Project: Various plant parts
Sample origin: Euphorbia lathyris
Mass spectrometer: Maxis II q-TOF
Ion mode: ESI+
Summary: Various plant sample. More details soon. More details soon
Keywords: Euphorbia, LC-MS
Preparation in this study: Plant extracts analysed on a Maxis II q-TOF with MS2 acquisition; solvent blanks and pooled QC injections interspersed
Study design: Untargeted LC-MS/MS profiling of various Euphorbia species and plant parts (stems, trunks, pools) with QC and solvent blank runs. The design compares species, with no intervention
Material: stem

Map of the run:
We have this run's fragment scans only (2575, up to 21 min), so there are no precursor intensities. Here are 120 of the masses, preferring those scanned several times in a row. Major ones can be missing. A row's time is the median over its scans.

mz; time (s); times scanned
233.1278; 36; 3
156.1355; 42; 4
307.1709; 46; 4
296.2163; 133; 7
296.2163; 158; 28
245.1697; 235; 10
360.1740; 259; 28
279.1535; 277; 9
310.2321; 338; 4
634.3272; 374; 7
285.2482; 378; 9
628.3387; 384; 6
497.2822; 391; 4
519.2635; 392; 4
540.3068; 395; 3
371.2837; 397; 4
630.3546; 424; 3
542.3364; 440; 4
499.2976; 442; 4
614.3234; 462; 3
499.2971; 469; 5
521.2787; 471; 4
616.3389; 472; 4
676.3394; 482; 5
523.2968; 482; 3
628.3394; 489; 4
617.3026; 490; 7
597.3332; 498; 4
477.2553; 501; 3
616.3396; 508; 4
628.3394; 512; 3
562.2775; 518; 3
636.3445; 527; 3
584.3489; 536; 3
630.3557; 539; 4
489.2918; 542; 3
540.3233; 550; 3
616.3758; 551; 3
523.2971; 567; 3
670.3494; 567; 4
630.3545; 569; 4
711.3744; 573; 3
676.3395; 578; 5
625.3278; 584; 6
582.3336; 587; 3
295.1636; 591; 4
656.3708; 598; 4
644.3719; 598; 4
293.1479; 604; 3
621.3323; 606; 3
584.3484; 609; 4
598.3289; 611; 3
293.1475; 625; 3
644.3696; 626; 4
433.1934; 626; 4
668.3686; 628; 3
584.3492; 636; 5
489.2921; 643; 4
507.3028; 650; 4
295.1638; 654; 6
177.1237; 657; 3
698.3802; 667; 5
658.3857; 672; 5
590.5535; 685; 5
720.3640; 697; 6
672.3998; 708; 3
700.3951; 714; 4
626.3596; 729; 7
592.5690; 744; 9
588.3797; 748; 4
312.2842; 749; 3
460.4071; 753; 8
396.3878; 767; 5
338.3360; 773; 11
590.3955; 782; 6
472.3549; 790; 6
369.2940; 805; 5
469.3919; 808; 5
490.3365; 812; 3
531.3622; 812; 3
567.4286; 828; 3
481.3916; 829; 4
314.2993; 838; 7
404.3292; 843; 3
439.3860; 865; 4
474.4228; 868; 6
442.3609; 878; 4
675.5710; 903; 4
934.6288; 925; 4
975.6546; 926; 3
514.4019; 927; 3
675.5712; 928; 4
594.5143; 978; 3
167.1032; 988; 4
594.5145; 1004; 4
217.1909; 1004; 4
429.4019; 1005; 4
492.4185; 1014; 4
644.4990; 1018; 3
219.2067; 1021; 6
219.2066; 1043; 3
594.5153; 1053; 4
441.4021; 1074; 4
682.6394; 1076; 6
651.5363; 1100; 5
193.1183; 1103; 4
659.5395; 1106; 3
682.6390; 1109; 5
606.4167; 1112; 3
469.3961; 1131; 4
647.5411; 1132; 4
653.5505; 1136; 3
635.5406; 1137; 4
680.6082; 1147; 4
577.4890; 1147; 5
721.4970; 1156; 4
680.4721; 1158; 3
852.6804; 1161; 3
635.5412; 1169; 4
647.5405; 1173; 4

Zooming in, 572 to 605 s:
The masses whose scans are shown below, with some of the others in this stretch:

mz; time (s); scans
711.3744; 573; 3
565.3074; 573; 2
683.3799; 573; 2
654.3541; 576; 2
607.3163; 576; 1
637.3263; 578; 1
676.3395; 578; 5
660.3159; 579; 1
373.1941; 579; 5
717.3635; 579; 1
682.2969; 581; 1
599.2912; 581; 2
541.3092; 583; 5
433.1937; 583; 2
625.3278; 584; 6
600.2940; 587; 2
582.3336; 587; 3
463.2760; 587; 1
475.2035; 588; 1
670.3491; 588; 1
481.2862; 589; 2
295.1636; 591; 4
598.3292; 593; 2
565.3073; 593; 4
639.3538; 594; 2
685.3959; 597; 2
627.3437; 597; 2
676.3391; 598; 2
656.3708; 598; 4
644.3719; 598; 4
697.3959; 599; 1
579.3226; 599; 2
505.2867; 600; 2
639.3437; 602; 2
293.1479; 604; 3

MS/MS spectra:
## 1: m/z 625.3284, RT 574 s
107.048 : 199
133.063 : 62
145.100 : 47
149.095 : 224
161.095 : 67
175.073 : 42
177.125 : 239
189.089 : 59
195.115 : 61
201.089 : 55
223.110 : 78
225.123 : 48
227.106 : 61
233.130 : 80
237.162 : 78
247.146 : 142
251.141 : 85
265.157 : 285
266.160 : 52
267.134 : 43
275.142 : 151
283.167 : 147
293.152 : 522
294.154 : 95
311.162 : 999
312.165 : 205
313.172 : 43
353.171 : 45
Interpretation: Formula candidates: C36H50O7P+, score 0.20. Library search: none.

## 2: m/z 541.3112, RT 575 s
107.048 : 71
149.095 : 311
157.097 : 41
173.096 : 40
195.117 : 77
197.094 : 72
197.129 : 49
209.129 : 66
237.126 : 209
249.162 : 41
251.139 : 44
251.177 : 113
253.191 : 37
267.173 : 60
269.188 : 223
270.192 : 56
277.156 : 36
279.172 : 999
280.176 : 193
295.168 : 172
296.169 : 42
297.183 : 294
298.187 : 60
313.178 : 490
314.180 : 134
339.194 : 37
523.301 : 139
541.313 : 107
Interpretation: Precursor loses H2O to 523.301. Formula candidates: C27H45N2O9+, score 0.28. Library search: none.

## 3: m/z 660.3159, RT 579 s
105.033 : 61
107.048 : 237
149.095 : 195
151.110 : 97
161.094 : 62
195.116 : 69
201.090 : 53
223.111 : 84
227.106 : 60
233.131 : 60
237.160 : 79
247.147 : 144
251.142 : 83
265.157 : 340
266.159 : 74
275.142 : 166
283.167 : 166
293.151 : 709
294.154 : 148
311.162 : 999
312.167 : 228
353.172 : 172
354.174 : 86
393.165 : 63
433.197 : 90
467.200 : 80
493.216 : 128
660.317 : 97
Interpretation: C38H46NO9+; most likely C38H42O9 as [M+NH4]+. No structure assigned. A better scan would help confirm this. Estimated probability 0.71.
Annotated peaks: 105.033 C7H5O+; 107.048 C7H7O+; 149.095 C10H13O+; 151.110 C10H15O+; 161.094 C11H13O+; 195.116 C15H15+; 201.090 C13H13O2+; 223.111 C16H15O+; 227.106 C15H15O2+; 233.131 C18H17+; 247.147 C19H19+; 251.142 C18H19O+; 265.157 C19H21O+; 275.142 C20H19O+; 283.167 C19H23O2+; 293.151 C20H21O2+; 311.162 C20H23O3+; 353.172 C22H25O4+; 393.165 C24H25O5+; 433.197 C27H29O5+; 467.200 C27H31O7+; 493.216 C29H33O7+; 660.317 C38H46NO9+ (precursor)

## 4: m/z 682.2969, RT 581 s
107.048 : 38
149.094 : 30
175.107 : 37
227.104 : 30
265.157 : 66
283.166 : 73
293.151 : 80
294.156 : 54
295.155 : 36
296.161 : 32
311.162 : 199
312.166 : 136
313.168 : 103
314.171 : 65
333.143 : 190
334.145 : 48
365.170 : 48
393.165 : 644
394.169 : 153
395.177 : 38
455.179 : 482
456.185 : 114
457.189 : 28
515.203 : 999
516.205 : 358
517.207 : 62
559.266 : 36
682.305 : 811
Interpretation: Ion formula probably C38H45NNaO9+. This ion alone may not settle the call. Estimated probability 0.66.
Annotated peaks: 294.156 C12H24NO7+; 312.166 C12H26NO8+; 333.143 C20H22NaO3+; 682.305 C38H45NNaO9+ (precursor)

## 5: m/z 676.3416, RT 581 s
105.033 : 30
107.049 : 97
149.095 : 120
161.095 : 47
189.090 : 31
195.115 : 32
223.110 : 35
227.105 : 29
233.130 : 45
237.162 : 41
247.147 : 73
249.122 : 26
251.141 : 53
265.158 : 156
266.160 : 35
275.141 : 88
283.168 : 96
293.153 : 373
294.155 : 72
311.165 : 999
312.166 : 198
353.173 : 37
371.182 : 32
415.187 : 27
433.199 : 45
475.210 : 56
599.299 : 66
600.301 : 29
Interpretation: Ion formula probably C39H50NO9+. A better scan would help confirm this. Estimated probability 0.53.
Annotated peaks: 107.049 C7H7O+; 149.095 C10H13O+; 161.095 C11H13O+; 233.130 C18H17+; 237.162 C18H21+; 247.147 C19H19+; 251.141 C18H19O+; 265.158 C19H21O+; 275.141 C20H19O+; 283.168 C19H23O2+; 293.153 C20H21O2+; 311.165 C20H23O3+; 433.199 C27H29O5+; 475.210 C29H31O6+; 599.299 C37H43O7+ loss of C2H7NO2

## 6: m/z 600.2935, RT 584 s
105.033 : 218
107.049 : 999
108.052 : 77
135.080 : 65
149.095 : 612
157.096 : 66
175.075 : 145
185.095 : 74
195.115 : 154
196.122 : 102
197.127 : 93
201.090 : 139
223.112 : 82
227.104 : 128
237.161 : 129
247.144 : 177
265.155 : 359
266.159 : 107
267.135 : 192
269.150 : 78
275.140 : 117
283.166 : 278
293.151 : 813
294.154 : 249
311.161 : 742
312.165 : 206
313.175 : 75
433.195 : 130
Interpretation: Formula candidates: C29H47NO10P+, score 0.16. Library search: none.

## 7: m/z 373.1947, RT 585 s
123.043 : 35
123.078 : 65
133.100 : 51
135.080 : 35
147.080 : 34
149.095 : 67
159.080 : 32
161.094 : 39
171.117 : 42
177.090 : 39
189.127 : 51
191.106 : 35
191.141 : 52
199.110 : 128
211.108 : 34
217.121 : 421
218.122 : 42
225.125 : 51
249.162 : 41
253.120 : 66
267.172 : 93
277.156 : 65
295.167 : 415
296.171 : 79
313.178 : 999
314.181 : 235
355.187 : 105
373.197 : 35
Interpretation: Formula candidates: C17H29N2O7+, score 0.32. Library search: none.

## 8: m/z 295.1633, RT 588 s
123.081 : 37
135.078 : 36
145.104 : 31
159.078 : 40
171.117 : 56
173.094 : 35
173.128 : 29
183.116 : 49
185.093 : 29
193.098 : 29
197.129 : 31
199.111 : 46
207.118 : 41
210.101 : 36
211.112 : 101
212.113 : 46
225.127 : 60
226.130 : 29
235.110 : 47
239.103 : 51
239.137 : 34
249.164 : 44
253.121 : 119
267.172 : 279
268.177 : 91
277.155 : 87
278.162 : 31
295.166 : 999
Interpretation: Precursor loses H2O to 277.155, C4H8 to 239.103. Formula candidates: C15H23N2O4+, score 0.48. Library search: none.

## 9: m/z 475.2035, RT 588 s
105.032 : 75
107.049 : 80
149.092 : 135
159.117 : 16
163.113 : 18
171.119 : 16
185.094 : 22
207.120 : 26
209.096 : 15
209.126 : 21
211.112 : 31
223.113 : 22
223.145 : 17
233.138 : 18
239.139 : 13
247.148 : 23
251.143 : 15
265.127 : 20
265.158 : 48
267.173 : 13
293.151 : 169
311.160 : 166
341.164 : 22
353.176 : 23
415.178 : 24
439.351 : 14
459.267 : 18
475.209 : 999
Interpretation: Precursor loses C2H4O2 to 415.178. No formula scored well. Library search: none.

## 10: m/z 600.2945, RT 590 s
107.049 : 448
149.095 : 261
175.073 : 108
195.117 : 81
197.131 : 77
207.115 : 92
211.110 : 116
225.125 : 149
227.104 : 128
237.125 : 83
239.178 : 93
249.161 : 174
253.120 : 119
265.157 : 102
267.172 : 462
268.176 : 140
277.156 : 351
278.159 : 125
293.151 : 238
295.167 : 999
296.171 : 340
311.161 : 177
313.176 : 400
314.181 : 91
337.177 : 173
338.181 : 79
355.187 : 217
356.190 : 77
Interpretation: Ion formula probably C36H42NO7+. This ion alone may not settle the call. Estimated probability 0.63.
Annotated peaks: 107.049 C7H7O+; 149.095 C10H13O+; 175.073 C11H11O2+; 195.117 C15H15+; 197.131 C15H17+; 207.115 C16H15+; 211.110 C15H15O+; 225.125 C16H17O+; 227.104 C15H15O2+; 237.125 C17H17O+; 239.178 C18H23+; 249.161 C19H21+; 253.120 C17H17O2+; 265.157 C19H21O+; 267.172 C19H23O+; 277.156 C20H21O+; 293.151 C20H21O2+; 295.167 C20H23O2+; 311.161 C20H23O3+; 313.176 C20H25O3+; 337.177 C22H25O3+; 355.187 C22H27O4+

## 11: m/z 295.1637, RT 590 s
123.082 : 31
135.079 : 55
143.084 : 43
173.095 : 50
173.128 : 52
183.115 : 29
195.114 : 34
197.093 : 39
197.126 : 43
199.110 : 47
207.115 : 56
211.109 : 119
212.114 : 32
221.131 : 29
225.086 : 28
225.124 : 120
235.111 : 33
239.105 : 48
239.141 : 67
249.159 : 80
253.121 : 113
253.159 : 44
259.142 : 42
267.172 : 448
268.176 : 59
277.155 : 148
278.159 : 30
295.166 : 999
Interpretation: Precursor loses CH2O2 to 249.159. Formula candidates: C15H23N2O4+, score 0.70. If right, neutral C15H22N2O4, [M+H]+. Assuming C15H23N2O4+: assigned ions: 277.155 C15H21N2O3+, 267.172 C14H23N2O3+, 259.142 C15H19N2O2+, 249.159 C14H21N2O2+, 239.141 C12H19N2O3+, 239.105 C11H15N2O4+, 225.124 C11H17N2O3+, 225.086 C10H13N2O4+, 207.115 C11H15N2O2+, 197.093 C9H13N2O3+, 195.114 C10H15N2O2+, 173.128 C8H17N2O2+, 173.095 C12H13O+, 143.084 C11H11+, 135.079 C9H11O+. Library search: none.

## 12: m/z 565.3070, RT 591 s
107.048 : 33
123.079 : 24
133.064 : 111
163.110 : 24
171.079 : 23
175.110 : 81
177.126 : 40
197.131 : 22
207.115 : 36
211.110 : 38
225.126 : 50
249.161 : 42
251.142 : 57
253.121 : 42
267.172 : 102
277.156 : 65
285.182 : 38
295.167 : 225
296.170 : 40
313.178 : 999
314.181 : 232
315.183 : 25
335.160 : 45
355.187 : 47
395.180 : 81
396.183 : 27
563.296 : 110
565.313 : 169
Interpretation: Formula candidates: C34H46O5P+, score 0.14. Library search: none.

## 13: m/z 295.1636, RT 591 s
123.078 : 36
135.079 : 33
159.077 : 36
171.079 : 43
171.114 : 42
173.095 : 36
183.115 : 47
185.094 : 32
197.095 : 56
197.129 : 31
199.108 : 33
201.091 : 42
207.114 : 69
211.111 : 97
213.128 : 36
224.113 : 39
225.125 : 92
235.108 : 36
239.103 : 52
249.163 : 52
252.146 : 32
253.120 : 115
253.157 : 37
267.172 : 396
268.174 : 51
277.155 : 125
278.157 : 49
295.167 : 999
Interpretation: Precursor loses H2O to 277.155. Formula candidates: C15H23N2O4+, score 0.59. If right, neutral C15H22N2O4, [M+H]+. Assuming C15H23N2O4+: assigned ions: 277.155 C15H21N2O3+, 267.172 C14H23N2O3+, 253.120 C12H17N2O4+, 239.103 C11H15N2O4+, 235.108 C12H15N2O3+, 225.125 C11H17N2O3+, 207.114 C11H15N2O2+, 201.091 C13H13O2+, 199.108 C9H15N2O3+, 197.129 C10H17N2O2+, 197.095 C14H13O+, 183.115 C14H15+, 173.095 C12H13O+, 171.114 C8H15N2O2+, 171.079 C12H11O+, 159.077 C6H11N2O3+, 135.079 C9H11O+, 123.078 C8H11O+. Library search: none.

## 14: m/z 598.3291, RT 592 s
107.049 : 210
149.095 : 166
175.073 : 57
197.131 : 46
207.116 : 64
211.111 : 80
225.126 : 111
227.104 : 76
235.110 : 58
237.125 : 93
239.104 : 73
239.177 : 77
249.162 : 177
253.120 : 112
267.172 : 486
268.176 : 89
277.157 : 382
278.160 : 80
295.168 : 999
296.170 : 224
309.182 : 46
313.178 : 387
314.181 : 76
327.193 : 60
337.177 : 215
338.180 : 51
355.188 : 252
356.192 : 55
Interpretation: Ion formula probably C34H48NO8+. Estimated probability 0.59.
Annotated peaks: 107.049 C7H7O+; 149.095 C10H13O+; 175.073 C11H11O2+; 197.131 C15H17+; 207.116 C16H15+; 211.111 C15H15O+; 225.126 C16H17O+; 227.104 C15H15O2+; 235.110 C17H15O+; 237.125 C17H17O+; 239.104 C16H15O2+; 239.177 C18H23+; 249.162 C19H21+; 253.120 C17H17O2+; 267.172 C19H23O+; 277.157 C20H21O+; 295.168 C20H23O2+; 309.182 C21H25O2+; 313.178 C20H25O3+; 327.193 C21H27O3+; 337.177 C22H25O3+; 355.188 C22H27O4+

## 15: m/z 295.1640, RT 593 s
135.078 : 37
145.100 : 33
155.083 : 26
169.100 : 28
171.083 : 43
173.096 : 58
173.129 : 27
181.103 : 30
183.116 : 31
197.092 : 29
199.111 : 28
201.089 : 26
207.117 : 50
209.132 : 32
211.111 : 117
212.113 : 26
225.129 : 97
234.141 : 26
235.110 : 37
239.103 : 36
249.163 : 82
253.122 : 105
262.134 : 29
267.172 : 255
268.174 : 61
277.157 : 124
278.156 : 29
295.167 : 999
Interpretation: Precursor loses C4H8 to 239.103. Formula candidates: C13H28O5P+, score 0.42. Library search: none.

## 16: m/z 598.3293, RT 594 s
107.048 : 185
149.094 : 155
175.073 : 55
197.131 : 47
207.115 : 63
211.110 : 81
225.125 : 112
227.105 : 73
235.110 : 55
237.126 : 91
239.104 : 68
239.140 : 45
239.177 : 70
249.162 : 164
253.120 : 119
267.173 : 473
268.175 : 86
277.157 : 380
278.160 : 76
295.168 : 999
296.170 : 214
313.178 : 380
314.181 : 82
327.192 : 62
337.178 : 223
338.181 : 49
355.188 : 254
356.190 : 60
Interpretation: Ion formula probably C34H48NO8+. Estimated probability 0.59.
Annotated peaks: 107.048 C7H7O+; 149.094 C10H13O+; 175.073 C11H11O2+; 197.131 C15H17+; 207.115 C16H15+; 211.110 C15H15O+; 225.125 C16H17O+; 227.105 C15H15O2+; 235.110 C17H15O+; 237.126 C17H17O+; 239.104 C16H15O2+; 239.140 C17H19O+; 239.177 C18H23+; 249.162 C19H21+; 253.120 C17H17O2+; 267.173 C19H23O+; 277.157 C20H21O+; 295.168 C20H23O2+; 313.178 C20H25O3+; 327.192 C21H27O3+; 337.178 C22H25O3+; 355.188 C22H27O4+

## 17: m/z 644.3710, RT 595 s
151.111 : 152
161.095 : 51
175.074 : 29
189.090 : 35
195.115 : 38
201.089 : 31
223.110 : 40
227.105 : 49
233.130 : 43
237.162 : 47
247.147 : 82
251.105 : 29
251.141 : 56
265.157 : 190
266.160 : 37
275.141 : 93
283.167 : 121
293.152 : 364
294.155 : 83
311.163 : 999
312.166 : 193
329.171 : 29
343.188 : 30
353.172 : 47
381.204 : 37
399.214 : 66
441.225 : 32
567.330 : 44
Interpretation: Ion formula probably C36H54NO9+. A better scan would help confirm this. Estimated probability 0.61.
Annotated peaks: 151.111 C10H15O+; 161.095 C11H13O+; 223.110 C16H15O+; 227.105 C15H15O2+; 233.130 C18H17+; 237.162 C18H21+; 247.147 C19H19+; 251.141 C18H19O+; 265.157 C19H21O+; 275.141 C20H19O+; 283.167 C19H23O2+; 293.152 C20H21O2+; 311.163 C20H23O3+; 353.172 C22H25O4+; 399.214 C24H31O5+; 567.330 C34H47O7+ loss of C2H7NO2

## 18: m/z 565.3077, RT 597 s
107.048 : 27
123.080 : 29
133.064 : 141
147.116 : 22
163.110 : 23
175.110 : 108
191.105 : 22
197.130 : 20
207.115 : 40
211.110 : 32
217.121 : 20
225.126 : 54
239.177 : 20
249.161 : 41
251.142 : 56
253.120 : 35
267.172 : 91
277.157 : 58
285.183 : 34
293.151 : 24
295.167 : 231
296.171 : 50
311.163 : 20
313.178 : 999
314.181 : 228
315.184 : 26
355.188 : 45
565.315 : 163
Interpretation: Formula candidates: C34H46O5P+, score 0.14. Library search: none.

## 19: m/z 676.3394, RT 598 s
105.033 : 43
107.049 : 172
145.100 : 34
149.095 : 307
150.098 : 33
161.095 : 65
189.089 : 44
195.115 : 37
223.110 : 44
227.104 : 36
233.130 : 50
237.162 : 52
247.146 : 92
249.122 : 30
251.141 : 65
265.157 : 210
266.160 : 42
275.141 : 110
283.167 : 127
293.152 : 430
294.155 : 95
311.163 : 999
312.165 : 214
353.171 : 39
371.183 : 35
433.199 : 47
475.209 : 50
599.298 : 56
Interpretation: C39H50NO9+; most likely C39H46O9 as [M+NH4]+. No structure assigned. A better scan would help confirm this. Estimated probability 0.91.
Annotated peaks: 105.033 C7H5O+; 107.049 C7H7O+; 149.095 C10H13O+; 161.095 C11H13O+; 189.089 C12H13O2+; 223.110 C16H15O+; 233.130 C18H17+; 237.162 C18H21+; 247.146 C19H19+; 251.141 C18H19O+; 265.157 C19H21O+; 275.141 C20H19O+; 283.167 C19H23O2+; 293.152 C20H21O2+; 311.163 C20H23O3+; 433.199 C27H29O5+; 475.209 C29H31O6+; 599.298 C37H43O7+ loss of C2H7NO2

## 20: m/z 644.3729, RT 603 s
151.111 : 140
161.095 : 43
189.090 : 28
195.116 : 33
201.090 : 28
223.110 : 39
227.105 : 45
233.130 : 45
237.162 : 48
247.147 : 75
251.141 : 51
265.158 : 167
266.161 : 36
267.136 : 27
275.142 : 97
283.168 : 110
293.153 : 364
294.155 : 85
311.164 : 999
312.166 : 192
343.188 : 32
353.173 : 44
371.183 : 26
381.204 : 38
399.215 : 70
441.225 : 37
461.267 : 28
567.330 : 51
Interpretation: Ion formula probably C36H54NO9+. A better scan would help confirm this. Estimated probability 0.63.
Annotated peaks: 151.111 C10H15O+; 161.095 C11H13O+; 227.105 C15H15O2+; 233.130 C18H17+; 237.162 C18H21+; 247.147 C19H19+; 251.141 C18H19O+; 265.158 C19H21O+; 275.142 C20H19O+; 283.168 C19H23O2+; 293.153 C20H21O2+; 311.164 C20H23O3+; 353.173 C22H25O4+; 399.215 C24H31O5+; 567.330 C34H47O7+ loss of C2H7NO2

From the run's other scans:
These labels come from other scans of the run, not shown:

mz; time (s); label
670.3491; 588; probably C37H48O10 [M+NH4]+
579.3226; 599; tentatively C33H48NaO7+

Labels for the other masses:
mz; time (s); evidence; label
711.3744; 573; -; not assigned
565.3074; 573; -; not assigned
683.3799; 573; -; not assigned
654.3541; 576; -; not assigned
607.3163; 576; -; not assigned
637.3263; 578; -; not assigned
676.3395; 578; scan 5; tentatively C39H50NO9+
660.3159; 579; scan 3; probably C38H42O9 [M+NH4]+
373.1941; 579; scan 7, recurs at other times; not assigned (perhaps background, or a peak's tail)
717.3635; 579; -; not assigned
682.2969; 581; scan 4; tentatively C38H45NNaO9+
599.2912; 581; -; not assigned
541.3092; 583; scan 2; not assigned
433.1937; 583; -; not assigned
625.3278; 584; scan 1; not assigned
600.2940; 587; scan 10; tentatively C36H42NO7+
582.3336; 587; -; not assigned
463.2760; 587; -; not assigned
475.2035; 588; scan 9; not assigned
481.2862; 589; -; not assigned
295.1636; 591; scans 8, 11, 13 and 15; not assigned
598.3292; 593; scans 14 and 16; tentatively C34H48NO8+
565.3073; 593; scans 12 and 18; not assigned
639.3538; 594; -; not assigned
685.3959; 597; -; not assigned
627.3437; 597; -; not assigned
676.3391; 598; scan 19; probably C39H46O9 [M+NH4]+
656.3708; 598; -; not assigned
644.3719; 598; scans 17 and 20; tentatively C36H54NO9+
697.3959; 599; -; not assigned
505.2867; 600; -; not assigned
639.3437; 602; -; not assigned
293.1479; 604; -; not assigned